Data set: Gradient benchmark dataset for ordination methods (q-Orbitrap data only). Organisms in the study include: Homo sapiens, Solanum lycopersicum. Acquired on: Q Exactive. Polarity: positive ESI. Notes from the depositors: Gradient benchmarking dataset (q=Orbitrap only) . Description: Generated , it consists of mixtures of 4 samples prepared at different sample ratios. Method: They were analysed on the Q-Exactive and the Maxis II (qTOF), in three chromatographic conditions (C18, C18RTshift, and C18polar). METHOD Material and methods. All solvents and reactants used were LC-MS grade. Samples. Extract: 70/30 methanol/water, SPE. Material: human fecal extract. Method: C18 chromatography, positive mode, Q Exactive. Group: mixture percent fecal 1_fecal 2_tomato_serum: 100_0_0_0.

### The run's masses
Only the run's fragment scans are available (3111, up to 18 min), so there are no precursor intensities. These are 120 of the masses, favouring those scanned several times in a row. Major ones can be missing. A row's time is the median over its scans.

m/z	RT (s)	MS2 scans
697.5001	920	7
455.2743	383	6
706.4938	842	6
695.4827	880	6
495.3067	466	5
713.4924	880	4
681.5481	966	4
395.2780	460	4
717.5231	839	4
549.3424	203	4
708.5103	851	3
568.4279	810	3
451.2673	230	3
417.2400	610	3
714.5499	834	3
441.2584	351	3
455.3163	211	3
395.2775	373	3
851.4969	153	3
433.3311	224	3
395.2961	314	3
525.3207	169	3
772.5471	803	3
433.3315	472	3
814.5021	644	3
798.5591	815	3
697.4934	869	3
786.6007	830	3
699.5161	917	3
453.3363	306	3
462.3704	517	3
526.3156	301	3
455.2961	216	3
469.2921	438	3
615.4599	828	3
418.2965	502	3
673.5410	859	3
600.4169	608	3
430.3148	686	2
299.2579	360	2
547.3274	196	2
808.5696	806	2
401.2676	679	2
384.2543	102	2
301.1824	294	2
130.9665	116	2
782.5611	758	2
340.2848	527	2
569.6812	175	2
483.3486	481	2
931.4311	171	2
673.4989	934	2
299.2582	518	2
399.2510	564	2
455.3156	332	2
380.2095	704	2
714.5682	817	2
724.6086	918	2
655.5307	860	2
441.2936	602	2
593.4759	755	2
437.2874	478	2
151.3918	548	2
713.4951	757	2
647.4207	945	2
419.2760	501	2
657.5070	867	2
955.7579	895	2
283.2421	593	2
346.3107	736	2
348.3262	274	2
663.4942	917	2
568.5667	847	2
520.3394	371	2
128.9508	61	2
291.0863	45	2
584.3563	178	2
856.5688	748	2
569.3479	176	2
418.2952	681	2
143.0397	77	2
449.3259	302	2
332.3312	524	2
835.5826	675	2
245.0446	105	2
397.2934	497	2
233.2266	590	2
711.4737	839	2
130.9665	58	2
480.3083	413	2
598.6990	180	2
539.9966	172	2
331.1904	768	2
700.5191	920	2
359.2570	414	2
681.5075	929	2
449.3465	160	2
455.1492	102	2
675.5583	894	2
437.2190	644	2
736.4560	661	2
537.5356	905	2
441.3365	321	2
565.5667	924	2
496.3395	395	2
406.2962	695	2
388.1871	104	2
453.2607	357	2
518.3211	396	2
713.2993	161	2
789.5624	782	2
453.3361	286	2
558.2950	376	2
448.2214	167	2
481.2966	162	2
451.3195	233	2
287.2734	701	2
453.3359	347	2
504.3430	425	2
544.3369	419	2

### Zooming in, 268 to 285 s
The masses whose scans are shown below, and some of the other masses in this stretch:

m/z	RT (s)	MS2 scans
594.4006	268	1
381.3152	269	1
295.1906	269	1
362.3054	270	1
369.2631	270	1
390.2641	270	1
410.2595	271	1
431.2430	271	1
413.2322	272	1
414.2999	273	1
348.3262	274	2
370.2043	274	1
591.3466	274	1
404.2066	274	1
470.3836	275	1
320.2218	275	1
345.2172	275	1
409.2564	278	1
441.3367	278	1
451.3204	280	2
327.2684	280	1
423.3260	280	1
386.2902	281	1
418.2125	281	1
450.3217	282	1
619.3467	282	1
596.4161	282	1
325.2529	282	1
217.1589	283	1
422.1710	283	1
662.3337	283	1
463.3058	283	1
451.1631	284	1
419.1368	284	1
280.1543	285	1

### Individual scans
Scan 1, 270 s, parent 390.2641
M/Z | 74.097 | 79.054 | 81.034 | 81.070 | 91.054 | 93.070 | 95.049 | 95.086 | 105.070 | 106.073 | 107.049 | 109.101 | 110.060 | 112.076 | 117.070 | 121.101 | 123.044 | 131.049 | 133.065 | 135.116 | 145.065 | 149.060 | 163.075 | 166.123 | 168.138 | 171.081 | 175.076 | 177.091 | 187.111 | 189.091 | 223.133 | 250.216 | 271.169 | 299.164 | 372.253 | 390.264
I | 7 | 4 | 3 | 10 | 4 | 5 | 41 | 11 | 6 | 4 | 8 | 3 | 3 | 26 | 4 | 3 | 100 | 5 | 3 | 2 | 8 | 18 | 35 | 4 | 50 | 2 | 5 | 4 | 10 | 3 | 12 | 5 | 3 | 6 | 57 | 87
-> Ion C23H36NO4+, likely [M+H]+ of C23H35NO4; structure open. (p = 0.82).
Peaks:
- m/z 74.097 C4H12N+
- m/z 79.054 C6H7+
- m/z 81.070 C6H9+
- m/z 91.054 C7H7+
- m/z 93.070 C7H9+
- m/z 95.049 C6H7O+
- m/z 95.086 C7H11+
- m/z 105.070 C8H9+
- m/z 107.049 C7H7O+
- m/z 112.076 C6H10NO+
- m/z 123.044 C7H7O2+
- m/z 131.049 C9H7O+
- m/z 145.065 C10H9O+
- m/z 149.060 C9H9O2+
- m/z 163.075 C10H11O2+
- m/z 168.138 C10H18NO+
- m/z 175.076 C11H11O2+
- m/z 177.091 C11H13O2+
- m/z 187.111 C13H15O+
- m/z 223.133 C13H19O3+
- m/z 250.216 C16H28NO+
- m/z 372.253 C23H34NO3+ (H2O lost)
- m/z 390.264 C23H36NO4+ precursor

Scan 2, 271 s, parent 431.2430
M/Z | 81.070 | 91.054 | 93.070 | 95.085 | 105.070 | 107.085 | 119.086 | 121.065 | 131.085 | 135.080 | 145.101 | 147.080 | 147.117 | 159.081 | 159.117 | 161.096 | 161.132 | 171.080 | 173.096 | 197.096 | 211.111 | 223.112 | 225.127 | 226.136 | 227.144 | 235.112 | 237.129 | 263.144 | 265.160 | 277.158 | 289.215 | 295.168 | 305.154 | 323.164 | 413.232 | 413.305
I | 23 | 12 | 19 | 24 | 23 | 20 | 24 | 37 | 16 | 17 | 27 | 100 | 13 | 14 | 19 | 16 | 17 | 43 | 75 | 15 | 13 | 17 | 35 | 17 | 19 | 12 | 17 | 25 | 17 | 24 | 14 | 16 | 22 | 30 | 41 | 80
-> [M+H]+ of C25H34O6; probably Budesonide, CCCC1OC2CC3C4CCC5=CC(=O)C=CC5(C)C4C(O)CC3(C)C2(C(=O)CO)O1 or a near isomer. (p = 0.88). Class: Steroids and steroid derivatives.
Peaks:
- m/z 81.070 C6H9+
- m/z 91.054 C7H7+
- m/z 93.070 C7H9+
- m/z 95.085 C7H11+
- m/z 105.070 C8H9+
- m/z 107.085 C8H11+
- m/z 119.086 C9H11+
- m/z 121.065 C8H9O+
- m/z 131.085 C10H11+
- m/z 135.080 C9H11O+
- m/z 145.101 C11H13+
- m/z 147.080 C10H11O+
- m/z 147.117 C11H15+
- m/z 159.081 C11H11O+
- m/z 159.117 C12H15+
- m/z 161.096 C11H13O+
- m/z 161.132 C12H17+
- m/z 171.080 C12H11O+
- m/z 173.096 C12H13O+
- m/z 197.096 C14H13O+
- m/z 211.111 C15H15O+
- m/z 223.112 C16H15O+
- m/z 225.127 C16H17O+
- m/z 226.136 C16H18O+•
- m/z 227.144 C16H19O+
- m/z 235.112 C17H15O+
- m/z 265.160 C19H21O+
- m/z 289.215 C19H29O2+
- m/z 295.168 C20H23O2+
- m/z 413.232 C25H33O5+ (H2O lost)
Possible structures for C25H34O6 [M+H]+ (probability):
- Budesonide, CCCC1OC2CC3C4CCC5=CC(=O)C=CC5(C)C4C(O)CC3(C)C2(C(=O)CO)O1, p=0.15
- CCCC1OCC2(O)C(=O)C3(C)CC(O)C4C(CCC5=CC(=O)C=CC54C)C3CC2O1, p=0.11
- CCCC1OC2CC3C4CCC5=CC(=O)C=CC5(C)C4C(O)CC3(C)C(=O)C2(CO)O1, p=0.08
- CCCC1OC2(CC3C4CCC5=CC(=O)C=CC5(C)C4C(O)CC3(C)C2C(=O)CO)O1, p=0.07
- CC12C=CC(=O)C=C1CCC1C2C(O)CC2(C)C1CC1OCCCCOC12C(=O)CO, p=0.04
- something else, p=0.55

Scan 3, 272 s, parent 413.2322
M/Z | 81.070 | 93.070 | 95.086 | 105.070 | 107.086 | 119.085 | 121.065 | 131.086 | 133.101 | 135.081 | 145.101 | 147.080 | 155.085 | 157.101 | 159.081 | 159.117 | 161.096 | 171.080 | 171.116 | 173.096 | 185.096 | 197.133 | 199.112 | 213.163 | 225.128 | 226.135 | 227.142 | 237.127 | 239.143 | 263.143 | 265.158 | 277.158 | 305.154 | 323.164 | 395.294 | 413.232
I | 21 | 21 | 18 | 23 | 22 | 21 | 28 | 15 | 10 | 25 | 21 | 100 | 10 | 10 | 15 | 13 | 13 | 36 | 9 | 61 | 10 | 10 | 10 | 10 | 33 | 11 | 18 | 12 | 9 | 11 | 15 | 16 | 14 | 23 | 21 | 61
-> Comes out with scan 2, and together they fit one molecule, C25H34O6, as [M+H]+ there and [M+H-H2O]+ here. That would make the ion C25H33O5+.
Peaks:
- m/z 81.070 C6H9+
- m/z 93.070 C7H9+
- m/z 95.086 C7H11+
- m/z 105.070 C8H9+
- m/z 107.086 C8H11+
- m/z 119.085 C9H11+
- m/z 121.065 C8H9O+
- m/z 131.086 C10H11+
- m/z 135.081 C9H11O+
- m/z 145.101 C11H13+
- m/z 147.080 C10H11O+
- m/z 155.085 C12H11+
- m/z 157.101 C12H13+
- m/z 159.081 C11H11O+
- m/z 159.117 C12H15+
- m/z 161.096 C11H13O+
- m/z 171.080 C12H11O+
- m/z 171.116 C13H15+
- m/z 173.096 C12H13O+
- m/z 185.096 C13H13O+
- m/z 197.133 C15H17+
- m/z 199.112 C14H15O+
- m/z 213.163 C16H21+
- m/z 225.128 C16H17O+
- m/z 226.135 C16H18O+•
- m/z 227.142 C16H19O+
- m/z 237.127 C17H17O+
- m/z 239.143 C17H19O+
- m/z 263.143 C19H19O+
- m/z 265.158 C19H21O+
- m/z 277.158 C20H21O+
- m/z 323.164 C21H23O3+ (C4H10O2 lost)
- m/z 413.232 C25H33O5+ precursor

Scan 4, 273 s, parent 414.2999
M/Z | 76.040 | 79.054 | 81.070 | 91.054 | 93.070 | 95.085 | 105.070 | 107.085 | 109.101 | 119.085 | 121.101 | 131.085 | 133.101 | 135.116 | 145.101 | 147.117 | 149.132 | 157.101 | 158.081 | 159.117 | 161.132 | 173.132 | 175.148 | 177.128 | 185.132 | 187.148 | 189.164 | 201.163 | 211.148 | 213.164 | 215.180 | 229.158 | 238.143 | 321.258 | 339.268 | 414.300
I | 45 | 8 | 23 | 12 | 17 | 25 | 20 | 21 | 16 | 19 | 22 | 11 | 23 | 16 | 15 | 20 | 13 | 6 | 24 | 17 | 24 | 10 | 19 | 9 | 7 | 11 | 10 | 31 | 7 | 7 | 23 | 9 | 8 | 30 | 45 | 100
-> Level 2: Glycoursodeoxycholic acid | C26H43NO5 | [M+H-2H2O]+ | CC(CCC(=O)NCC(=O)O)C1CCC2C3C(O)CC4CC(O)CCC4(C)C3CCC12C The spectrum does not separate it from glycodeoxycholic acid (CC(CCC(=O)NCC(=O)O)C1CCC2C3CCC4CC(O)CCC4(C)C3CC(O)C12C).
Peaks:
- m/z 76.040 C2H6NO2+
- m/z 81.070 C6H9+
- m/z 93.070 C7H9+
- m/z 95.085 C7H11+
- m/z 105.070 C8H9+
- m/z 107.085 C8H11+
- m/z 109.101 C8H13+
- m/z 119.085 C9H11+
- m/z 131.085 C10H11+
- m/z 145.101 C11H13+
- m/z 147.117 C11H15+
- m/z 149.132 C11H17+
- m/z 158.081 C7H12NO3+
- m/z 159.117 C12H15+
- m/z 161.132 C12H17+
- m/z 173.132 C13H17+
- m/z 175.148 C13H19+
- m/z 177.128 C12H17O+
- m/z 185.132 C14H17+
- m/z 187.148 C14H19+
- m/z 189.164 C14H21+
- m/z 201.163 C15H21+
- m/z 211.148 C16H19+
- m/z 213.164 C16H21+
- m/z 215.180 C16H23+
- m/z 229.158 C16H21O+
- m/z 238.143 C13H20NO3+
- m/z 321.258 C24H33+ (C2H7NO3 lost)
- m/z 339.268 C24H35O+ (C2H5NO2 lost)
- m/z 414.300 C26H40NO3+ precursor

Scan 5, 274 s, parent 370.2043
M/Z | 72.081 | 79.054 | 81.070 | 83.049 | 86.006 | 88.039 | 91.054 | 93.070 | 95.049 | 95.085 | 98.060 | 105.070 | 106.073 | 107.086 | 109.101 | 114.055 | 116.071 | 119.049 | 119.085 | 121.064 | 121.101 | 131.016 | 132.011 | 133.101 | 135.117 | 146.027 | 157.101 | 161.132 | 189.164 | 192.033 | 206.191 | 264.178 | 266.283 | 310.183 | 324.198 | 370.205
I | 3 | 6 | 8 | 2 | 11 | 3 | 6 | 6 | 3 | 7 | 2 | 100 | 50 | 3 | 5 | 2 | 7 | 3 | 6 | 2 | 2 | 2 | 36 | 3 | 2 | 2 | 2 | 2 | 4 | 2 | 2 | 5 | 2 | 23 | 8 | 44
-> Ion C19H32NO4S+, likely [M+H]+ of C19H31NO4S; structure open. A better scan would help confirm this. (p = 0.78).
Peaks:
- m/z 79.054 C6H7+
- m/z 81.070 C6H9+
- m/z 86.006 C3H4NS+
- m/z 91.054 C7H7+
- m/z 93.070 C7H9+
- m/z 95.085 C7H11+
- m/z 105.070 C8H9+
- m/z 109.101 C8H13+
- m/z 116.071 C5H10NO2+
- m/z 119.085 C9H11+
- m/z 132.011 C4H6NO2S+
- m/z 189.164 C14H21+
- m/z 264.178 C16H26NS+
- m/z 310.183 C17H28NO2S+ (C2H4O2 lost)
- m/z 324.198 C18H30NO2S+ (CH2O2 lost)
- m/z 370.205 C19H32NO4S+ precursor

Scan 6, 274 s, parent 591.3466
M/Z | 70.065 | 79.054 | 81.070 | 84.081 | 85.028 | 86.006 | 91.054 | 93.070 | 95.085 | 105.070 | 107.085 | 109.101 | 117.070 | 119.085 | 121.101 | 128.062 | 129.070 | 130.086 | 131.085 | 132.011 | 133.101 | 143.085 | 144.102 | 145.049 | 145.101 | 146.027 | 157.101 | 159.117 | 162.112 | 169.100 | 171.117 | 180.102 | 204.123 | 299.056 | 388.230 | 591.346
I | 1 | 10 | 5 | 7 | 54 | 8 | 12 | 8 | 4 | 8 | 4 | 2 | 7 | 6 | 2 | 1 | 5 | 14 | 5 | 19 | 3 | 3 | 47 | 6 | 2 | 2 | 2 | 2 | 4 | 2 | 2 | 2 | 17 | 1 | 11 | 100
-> Tentative formulas, best first: C32H51N2O6S+, score 0.62. Assuming C32H51N2O6S+: assigned product ions: 388.230 C23H34NO2S+, 204.123 C9H18NO4+, 162.112 C7H16NO3+, 146.027 C5H8NO2S+, 145.101 C11H13+, 145.049 C6H9O4+, 144.102 C7H14NO2+, 143.085 C11H11+, 132.011 C4H6NO2S+, 131.085 C10H11+, 130.086 C6H12NO2+, 129.070 C10H9+, 119.085 C9H11+, 117.070 C9H9+, 107.085 C8H11+, 105.070 C8H9+, 95.085 C7H11+, 93.070 C7H9+, 91.054 C7H7+, 86.006 C3H4NS+, 85.028 C4H5O2+, 84.081 C5H10N+, 81.070 C6H9+, 79.054 C6H7+. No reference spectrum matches.

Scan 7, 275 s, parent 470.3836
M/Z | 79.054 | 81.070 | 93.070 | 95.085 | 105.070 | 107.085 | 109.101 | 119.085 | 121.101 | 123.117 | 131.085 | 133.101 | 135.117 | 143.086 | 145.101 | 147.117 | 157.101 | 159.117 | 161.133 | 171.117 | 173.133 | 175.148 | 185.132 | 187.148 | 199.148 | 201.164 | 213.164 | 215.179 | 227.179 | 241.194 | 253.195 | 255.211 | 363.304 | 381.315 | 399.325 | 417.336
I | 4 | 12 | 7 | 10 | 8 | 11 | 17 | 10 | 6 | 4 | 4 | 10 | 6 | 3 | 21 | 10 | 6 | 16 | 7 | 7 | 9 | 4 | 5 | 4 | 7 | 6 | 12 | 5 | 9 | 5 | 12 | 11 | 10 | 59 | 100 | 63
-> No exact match. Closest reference: trihydroxycholestanoic acid, CC(CCCC(C)C1CCC2C3C(O)CC4CC(O)CCC4(C)C3CC(O)C12C)C(=O)O ([M+NH4]+ 468.3684), shifted by +2.0157 (+H2). So [M+NH4]+ of C27H48O5. Likely change: two more hydrogens (a reduced form). The formula is firmer than the structure.
Peaks:
- m/z 81.070 C6H9+
- m/z 93.070 C7H9+
- m/z 95.085 C7H11+
- m/z 105.070 C8H9+
- m/z 107.085 C8H11+
- m/z 109.101 C8H13+
- m/z 119.085 C9H11+
- m/z 131.085 C10H11+
- m/z 145.101 C11H13+
- m/z 147.117 C11H15+
- m/z 157.101 C12H13+
- m/z 159.117 C12H15+
- m/z 161.133 C12H17+
- m/z 171.117 C13H15+
- m/z 173.133 C13H17+
- m/z 175.148 C13H19+
- m/z 185.132 C14H17+
- m/z 187.148 C14H19+
- m/z 199.148 C15H19+
- m/z 201.164 C15H21+
- m/z 213.164 C16H21+
- m/z 215.179 C16H23+
- m/z 227.179 C17H23+
- m/z 241.194 C18H25+
- m/z 253.195 C19H25+
- m/z 255.211 C19H27+
- m/z 381.315 C27H41O+
- m/z 399.325 C27H43O2+
- m/z 417.336 C27H45O3+ (2 H2O + NH3 lost)

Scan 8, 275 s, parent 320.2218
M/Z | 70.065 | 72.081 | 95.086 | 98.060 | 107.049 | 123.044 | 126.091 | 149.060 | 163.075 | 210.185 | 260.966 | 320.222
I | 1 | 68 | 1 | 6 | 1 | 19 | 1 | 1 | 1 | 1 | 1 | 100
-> [M+H]+ of C19H29NO3; a weak lead is 9-(3,4-dihydroxyphenyl)-1-pyrrolidin-1-ylnonan-1-one, O=C(CCCCCCCCc1ccc(O)c(O)c1)N1CCCC1 or something close to it. (p = 0.52).
Peaks:
- m/z 72.081 C4H10N+
- m/z 98.060 C5H8NO+
- m/z 123.044 C7H7O2+
- m/z 320.222 C19H30NO3+ precursor
Possible structures for C19H29NO3 [M+H]+ (probability):
- 9-(3,4-dihydroxyphenyl)-1-pyrrolidin-1-ylnonan-1-one, O=C(CCCCCCCCc1ccc(O)c(O)c1)N1CCCC1, p=0.30
- something else, p=0.70

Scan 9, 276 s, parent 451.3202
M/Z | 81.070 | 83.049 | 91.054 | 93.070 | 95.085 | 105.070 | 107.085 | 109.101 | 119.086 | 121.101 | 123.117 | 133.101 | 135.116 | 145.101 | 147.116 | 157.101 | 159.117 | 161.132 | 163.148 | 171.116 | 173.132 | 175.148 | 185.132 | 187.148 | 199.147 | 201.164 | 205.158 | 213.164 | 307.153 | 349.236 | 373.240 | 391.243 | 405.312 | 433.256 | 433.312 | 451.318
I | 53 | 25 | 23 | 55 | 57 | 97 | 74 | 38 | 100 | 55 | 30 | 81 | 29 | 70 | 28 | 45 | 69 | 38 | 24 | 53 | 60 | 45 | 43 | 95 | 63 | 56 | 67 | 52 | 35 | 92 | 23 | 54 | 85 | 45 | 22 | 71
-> Ion formula C30H43O3+; adduct and structure open. (p = 1.00).
Peaks:
- m/z 81.070 C6H9+
- m/z 83.049 C5H7O+
- m/z 91.054 C7H7+
- m/z 93.070 C7H9+
- m/z 95.085 C7H11+
- m/z 105.070 C8H9+
- m/z 107.085 C8H11+
- m/z 109.101 C8H13+
- m/z 119.086 C9H11+
- m/z 145.101 C11H13+
- m/z 147.116 C11H15+
- m/z 157.101 C12H13+
- m/z 159.117 C12H15+
- m/z 161.132 C12H17+
- m/z 163.148 C12H19+
- m/z 171.116 C13H15+
- m/z 173.132 C13H17+
- m/z 175.148 C13H19+
- m/z 185.132 C14H17+
- m/z 187.148 C14H19+
- m/z 199.147 C15H19+
- m/z 201.164 C15H21+
- m/z 205.158 C14H21O+
- m/z 213.164 C16H21+
- m/z 451.318 C30H43O3+ precursor
Possible structures (probability):
- Quillaic acid, CC1(C)CCC2(C(=O)O)C(O)CC3(C)C(=CCC4C5(C)CCC(O)C(C)(C=O)C5CCC43C)C2C1 as [M+H-2H2O]+, p=0.17
- Liquidambaric lactone, CC1(C)CCC23CCC4(C)C5(C)CCC6C(C)(C)C(=O)CCC6(C)C5C5OC5C4(OC2=O)C3C1 as [M+H-H2O]+, p=0.05
- something else, p=0.78

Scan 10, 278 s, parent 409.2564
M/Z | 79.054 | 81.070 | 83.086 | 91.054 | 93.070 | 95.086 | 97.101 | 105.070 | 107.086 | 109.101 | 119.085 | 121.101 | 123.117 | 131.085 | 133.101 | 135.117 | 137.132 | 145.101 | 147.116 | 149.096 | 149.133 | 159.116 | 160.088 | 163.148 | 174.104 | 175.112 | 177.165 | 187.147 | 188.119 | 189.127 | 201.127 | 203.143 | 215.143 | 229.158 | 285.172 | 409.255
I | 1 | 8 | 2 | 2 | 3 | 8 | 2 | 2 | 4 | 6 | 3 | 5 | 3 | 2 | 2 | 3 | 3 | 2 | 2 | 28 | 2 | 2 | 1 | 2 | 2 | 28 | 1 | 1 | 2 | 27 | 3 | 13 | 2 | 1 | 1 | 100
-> Fragments with one fitting formula: 163.148 C12H19+, 159.116 C12H15+, 149.096 C10H13O+, 147.116 C11H15+, 145.101 C11H13+, 137.132 C10H17+, 131.085 C10H11+, 119.085 C9H11+, 109.101 C8H13+, 107.086 C8H11+, 105.070 C8H9+, 97.101 C7H13+, 95.086 C7H11+, 93.070 C7H9+, 91.054 C7H7+, 83.086 C6H11+, 81.070 C6H9+. Tentative formulas, best first: C27H37OS+, score 0.15; C21H38NaO6+, score 0.15. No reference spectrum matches.

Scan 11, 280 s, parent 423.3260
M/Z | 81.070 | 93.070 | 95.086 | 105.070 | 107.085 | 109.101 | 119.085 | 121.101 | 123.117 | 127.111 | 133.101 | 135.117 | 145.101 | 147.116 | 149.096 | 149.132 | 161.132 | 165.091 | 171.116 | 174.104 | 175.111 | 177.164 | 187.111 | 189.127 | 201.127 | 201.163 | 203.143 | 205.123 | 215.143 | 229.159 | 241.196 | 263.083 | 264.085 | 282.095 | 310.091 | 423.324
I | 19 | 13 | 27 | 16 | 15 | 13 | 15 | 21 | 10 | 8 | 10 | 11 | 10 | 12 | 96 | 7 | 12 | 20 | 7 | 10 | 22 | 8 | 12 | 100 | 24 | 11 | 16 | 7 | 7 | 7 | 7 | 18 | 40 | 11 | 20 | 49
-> Best ion formula, uncertain: C29H43O2+. (p = 0.84).
Peaks:
- m/z 81.070 C6H9+
- m/z 93.070 C7H9+
- m/z 95.086 C7H11+
- m/z 105.070 C8H9+
- m/z 107.085 C8H11+
- m/z 109.101 C8H13+
- m/z 119.085 C9H11+
- m/z 127.111 C8H15O+
- m/z 145.101 C11H13+
- m/z 147.116 C11H15+
- m/z 149.096 C10H13O+
- m/z 149.132 C11H17+
- m/z 161.132 C12H17+
- m/z 165.091 C10H13O2+
- m/z 171.116 C13H15+
- m/z 175.111 C12H15O+
- m/z 177.164 C13H21+
- m/z 187.111 C13H15O+
- m/z 189.127 C13H17O+
- m/z 201.127 C14H17O+
- m/z 201.163 C15H21+
- m/z 203.143 C14H19O+
- m/z 205.123 C13H17O2+
- m/z 215.143 C15H19O+
- m/z 229.159 C16H21O+
- m/z 241.196 C18H25+
- m/z 423.324 C29H43O2+ precursor

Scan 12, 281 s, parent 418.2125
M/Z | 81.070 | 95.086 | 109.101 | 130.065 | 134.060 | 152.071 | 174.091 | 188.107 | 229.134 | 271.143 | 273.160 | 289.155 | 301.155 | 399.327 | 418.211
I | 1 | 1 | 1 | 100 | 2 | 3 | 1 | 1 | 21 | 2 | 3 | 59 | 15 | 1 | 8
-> Ion C25H28N3O3+, likely [M+H]+ of C25H27N3O3; structure open. (p = 0.88).
Peaks:
- m/z 130.065 C9H8N+
- m/z 229.134 C14H17N2O+
- m/z 289.155 C16H21N2O3+
- m/z 301.155 C17H21N2O3+
- m/z 418.211 C25H28N3O3+ precursor

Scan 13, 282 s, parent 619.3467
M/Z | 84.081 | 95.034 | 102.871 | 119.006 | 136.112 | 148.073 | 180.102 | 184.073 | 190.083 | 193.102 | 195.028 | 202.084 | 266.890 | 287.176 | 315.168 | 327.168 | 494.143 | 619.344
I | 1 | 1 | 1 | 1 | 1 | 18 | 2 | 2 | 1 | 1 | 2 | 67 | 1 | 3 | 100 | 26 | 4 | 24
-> [M+Na]+ of C33H48N4O6; a weak lead is Stercobilinogen, CCC1C(=O)NC(Cc2[nH]c(Cc3[nH]c(CC4NC(=O)C(C)C4CC)c(C)c3CCC(=O)O)c(CCC(=O)O)c2C)C1C or something close to it. (p = 0.52).
Peaks:
- m/z 148.073 C7H11NNaO+
- m/z 202.084 C10H13NNaO2+
- m/z 315.168 C16H24N2NaO3+
- m/z 327.168 C17H24N2NaO3+
- m/z 619.344 C33H48N4NaO6+ precursor
Possible structures for C33H48N4O6 [M+Na]+ (probability):
- Stercobilinogen, CCC1C(=O)NC(Cc2[nH]c(Cc3[nH]c(CC4NC(=O)C(C)C4CC)c(C)c3CCC(=O)O)c(CCC(=O)O)c2C)C1C, p=0.45
- something else, p=0.55

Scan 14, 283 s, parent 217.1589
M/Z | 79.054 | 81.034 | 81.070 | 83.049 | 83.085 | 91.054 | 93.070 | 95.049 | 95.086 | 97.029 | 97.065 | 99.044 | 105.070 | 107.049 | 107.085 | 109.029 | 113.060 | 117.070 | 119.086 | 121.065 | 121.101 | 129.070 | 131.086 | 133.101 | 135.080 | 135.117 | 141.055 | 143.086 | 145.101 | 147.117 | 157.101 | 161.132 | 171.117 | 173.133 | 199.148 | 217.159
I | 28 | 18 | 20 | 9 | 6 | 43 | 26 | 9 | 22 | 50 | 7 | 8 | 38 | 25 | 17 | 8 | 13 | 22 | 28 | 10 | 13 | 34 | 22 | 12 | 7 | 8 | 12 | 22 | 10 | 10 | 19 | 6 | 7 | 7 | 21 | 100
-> Ion formula C15H21O+; adduct and structure open. (p = 1.00).
Peaks:
- m/z 79.054 C6H7+
- m/z 81.034 C5H5O+
- m/z 81.070 C6H9+
- m/z 83.049 C5H7O+
- m/z 83.085 C6H11+
- m/z 91.054 C7H7+
- m/z 93.070 C7H9+
- m/z 95.049 C6H7O+
- m/z 95.086 C7H11+
- m/z 97.065 C6H9O+
- m/z 105.070 C8H9+
- m/z 107.049 C7H7O+
- m/z 107.085 C8H11+
- m/z 117.070 C9H9+
- m/z 119.086 C9H11+ (C6H10O lost)
- m/z 121.065 C8H9O+ (C7H12 lost)
- m/z 129.070 C10H9+ (C5H12O lost)
- m/z 131.086 C10H11+ (C5H10O lost)
- m/z 135.080 C9H11O+ (C6H10 lost)
- m/z 143.086 C11H11+ (C4H10O lost)
- m/z 145.101 C11H13+ (C4H8O lost)
- m/z 147.117 C11H15+ (C4H6O lost)
- m/z 157.101 C12H13+ (C3H8O lost)
- m/z 161.132 C12H17+ (C3H4O lost)
- m/z 171.117 C13H15+ (C2H6O lost)
- m/z 173.133 C13H17+ (C2H4O lost)
- m/z 199.148 C15H19+ (H2O lost)
- m/z 217.159 C15H21O+ precursor

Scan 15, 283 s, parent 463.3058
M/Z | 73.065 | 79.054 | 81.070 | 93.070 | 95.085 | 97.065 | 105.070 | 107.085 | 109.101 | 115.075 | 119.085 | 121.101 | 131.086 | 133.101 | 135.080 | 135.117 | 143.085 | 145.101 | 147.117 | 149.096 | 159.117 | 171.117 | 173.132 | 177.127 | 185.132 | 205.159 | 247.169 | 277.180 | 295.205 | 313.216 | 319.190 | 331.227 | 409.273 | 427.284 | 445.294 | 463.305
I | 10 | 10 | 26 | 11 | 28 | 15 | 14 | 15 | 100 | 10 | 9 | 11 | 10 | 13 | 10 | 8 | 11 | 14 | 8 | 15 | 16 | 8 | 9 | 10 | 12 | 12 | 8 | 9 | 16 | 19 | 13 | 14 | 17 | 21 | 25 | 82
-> Ion formula C27H43O6+; adduct and structure open. (p = 1.00).
Peaks:
- m/z 73.065 C4H9O+
- m/z 79.054 C6H7+
- m/z 81.070 C6H9+
- m/z 93.070 C7H9+
- m/z 95.085 C7H11+
- m/z 97.065 C6H9O+
- m/z 105.070 C8H9+
- m/z 107.085 C8H11+
- m/z 109.101 C8H13+
- m/z 115.075 C6H11O2+
- m/z 119.085 C9H11+
- m/z 131.086 C10H11+
- m/z 135.080 C9H11O+
- m/z 143.085 C11H11+
- m/z 145.101 C11H13+
- m/z 147.117 C11H15+
- m/z 149.096 C10H13O+
- m/z 159.117 C12H15+
- m/z 171.117 C13H15+
- m/z 173.132 C13H17+
- m/z 177.127 C12H17O+
- m/z 185.132 C14H17+
- m/z 205.159 C14H21O+
- m/z 247.169 C16H23O2+
- m/z 277.180 C17H25O3+
- m/z 313.216 C21H29O2+
- m/z 319.190 C19H27O4+
- m/z 331.227 C21H31O3+
- m/z 409.273 C27H37O3+ (3 H2O lost)
- m/z 427.284 C27H39O4+ (2 H2O lost)
- m/z 445.294 C27H41O5+ (H2O lost)
- m/z 463.305 C27H43O6+ precursor

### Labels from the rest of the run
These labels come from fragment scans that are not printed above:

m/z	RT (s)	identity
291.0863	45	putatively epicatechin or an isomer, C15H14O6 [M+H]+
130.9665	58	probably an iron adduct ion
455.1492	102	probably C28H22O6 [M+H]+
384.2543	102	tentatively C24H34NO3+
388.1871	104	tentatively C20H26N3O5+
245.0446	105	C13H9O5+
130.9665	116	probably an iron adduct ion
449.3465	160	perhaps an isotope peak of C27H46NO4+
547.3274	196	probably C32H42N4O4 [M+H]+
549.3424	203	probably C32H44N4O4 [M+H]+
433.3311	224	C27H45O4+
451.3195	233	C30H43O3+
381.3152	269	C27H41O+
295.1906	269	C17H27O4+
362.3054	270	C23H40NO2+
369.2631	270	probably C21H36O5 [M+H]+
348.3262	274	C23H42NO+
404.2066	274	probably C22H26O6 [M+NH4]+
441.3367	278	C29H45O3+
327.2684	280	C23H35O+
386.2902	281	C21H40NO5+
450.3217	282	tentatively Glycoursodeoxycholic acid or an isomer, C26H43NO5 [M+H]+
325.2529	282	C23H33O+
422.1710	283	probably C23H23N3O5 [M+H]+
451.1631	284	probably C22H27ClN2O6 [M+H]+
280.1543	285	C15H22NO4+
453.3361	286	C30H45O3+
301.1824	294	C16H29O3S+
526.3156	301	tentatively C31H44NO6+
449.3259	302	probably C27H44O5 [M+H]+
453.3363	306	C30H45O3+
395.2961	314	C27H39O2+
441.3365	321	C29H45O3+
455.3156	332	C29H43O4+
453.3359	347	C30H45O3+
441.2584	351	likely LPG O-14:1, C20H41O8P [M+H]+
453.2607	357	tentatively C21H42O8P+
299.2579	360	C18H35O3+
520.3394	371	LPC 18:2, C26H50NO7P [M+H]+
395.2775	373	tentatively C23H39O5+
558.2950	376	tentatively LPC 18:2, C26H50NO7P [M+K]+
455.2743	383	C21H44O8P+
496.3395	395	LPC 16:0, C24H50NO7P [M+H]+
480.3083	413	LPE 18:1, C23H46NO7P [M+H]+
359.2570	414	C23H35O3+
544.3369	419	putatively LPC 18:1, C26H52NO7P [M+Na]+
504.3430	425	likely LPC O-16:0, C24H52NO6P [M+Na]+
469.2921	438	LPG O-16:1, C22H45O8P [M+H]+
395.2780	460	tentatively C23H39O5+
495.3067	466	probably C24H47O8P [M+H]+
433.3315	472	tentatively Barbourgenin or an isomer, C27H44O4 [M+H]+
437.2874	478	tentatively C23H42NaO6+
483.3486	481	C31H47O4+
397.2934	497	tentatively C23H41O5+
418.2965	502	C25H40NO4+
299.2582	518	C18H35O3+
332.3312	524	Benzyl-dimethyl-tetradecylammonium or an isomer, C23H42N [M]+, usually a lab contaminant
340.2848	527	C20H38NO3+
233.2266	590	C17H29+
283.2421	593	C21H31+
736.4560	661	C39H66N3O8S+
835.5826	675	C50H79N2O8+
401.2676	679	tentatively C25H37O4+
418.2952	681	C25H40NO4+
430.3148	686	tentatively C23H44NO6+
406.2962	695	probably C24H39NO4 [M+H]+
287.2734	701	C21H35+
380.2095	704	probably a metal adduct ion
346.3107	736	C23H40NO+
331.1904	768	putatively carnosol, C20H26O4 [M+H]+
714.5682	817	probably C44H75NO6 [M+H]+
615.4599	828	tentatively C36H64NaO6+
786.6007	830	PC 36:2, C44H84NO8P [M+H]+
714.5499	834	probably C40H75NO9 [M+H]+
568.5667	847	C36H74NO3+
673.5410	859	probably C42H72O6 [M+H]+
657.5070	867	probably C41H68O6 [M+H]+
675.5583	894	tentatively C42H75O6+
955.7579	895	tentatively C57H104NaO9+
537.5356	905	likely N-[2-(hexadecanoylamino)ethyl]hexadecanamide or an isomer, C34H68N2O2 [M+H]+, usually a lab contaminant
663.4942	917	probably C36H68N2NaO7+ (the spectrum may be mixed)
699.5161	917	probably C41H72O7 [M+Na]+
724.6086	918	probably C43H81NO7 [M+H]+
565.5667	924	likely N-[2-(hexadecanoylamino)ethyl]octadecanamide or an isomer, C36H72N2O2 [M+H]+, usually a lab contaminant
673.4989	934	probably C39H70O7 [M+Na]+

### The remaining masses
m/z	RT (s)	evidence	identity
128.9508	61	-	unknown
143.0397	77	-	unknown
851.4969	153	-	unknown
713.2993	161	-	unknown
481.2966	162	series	probably a PEG-type polymer or detergent, one of a series with steps of C2H4O
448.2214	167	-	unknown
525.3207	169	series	probably a PEG-type polymer or detergent, one of a series with steps of C2H4O
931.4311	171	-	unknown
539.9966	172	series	probably a PEG-type polymer or detergent, one of a series with steps of C2H4O
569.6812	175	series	probably a PEG-type polymer or detergent, one of a series with steps of C2H4O
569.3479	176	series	probably a PEG-type polymer or detergent, one of a series with steps of C2H4O
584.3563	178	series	probably a PEG-type polymer or detergent, one of a series with steps of C2H4O
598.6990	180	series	probably a PEG-type polymer or detergent, one of a series with steps of C2H4O
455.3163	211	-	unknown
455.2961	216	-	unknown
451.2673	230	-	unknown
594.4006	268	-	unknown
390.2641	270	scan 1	probably C23H35NO4 [M+H]+
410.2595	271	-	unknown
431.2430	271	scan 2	likely Budesonide or an isomer, C25H34O6 [M+H]+
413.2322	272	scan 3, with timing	probably [M+H-H2O]+ of the molecule that gives 431.2430 (likely Budesonide or an isomer)
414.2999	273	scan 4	putatively Glycoursodeoxycholic acid or an isomer, C26H43NO5 [M+H-2H2O]+
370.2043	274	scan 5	probably C19H31NO4S [M+H]+
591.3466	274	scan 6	unknown
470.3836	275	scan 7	probably C27H48O5 [M+NH4]+
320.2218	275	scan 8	tentatively 9-(3,4-dihydroxyphenyl)-1-pyrrolidin-1-ylnonan-1-one or an isomer, C19H29NO3 [M+H]+
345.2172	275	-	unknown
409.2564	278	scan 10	unknown
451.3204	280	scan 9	C30H43O3+
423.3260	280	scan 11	tentatively C29H43O2+
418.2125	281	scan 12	probably C25H27N3O3 [M+H]+
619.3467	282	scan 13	tentatively Stercobilinogen or an isomer, C33H48N4O6 [M+Na]+
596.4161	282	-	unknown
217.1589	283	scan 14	C15H21O+
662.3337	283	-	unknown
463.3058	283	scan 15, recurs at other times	C27H43O6+ (perhaps background, or a peak's tail)
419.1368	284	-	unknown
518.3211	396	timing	probably [M+Na]+ of the molecule that gives 496.3395 (LPC 16:0)
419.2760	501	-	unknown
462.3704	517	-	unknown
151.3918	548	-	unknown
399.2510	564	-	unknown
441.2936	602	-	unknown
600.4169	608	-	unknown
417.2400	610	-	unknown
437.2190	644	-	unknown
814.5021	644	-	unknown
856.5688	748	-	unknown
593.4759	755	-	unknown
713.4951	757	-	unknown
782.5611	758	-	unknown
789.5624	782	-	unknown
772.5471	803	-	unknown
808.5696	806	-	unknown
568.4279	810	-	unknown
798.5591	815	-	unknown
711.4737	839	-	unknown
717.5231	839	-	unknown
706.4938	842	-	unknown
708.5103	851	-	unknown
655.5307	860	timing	probably [M+H-H2O]+ of the molecule that gives 673.5410 (C42H72O6)
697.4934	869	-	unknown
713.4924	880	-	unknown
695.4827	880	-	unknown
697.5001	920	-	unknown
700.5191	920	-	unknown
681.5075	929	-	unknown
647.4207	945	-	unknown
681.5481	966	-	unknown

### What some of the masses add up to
- At 271 s, 2 masses probably come from one molecule, likely Budesonide or an isomer (C25H34O6): 431.2430 [M+H]+ and 413.2322 [M+H-H2O]+.
- At 395 s, 2 masses probably come from one molecule, LPC 16:0 (C24H50NO7P): 496.3395 [M+H]+ and 518.3211 [M+Na]+.
- At 859 s, 2 masses probably come from one molecule, C42H72O6: 673.5410 [M+H]+ and 655.5307 [M+H-H2O]+.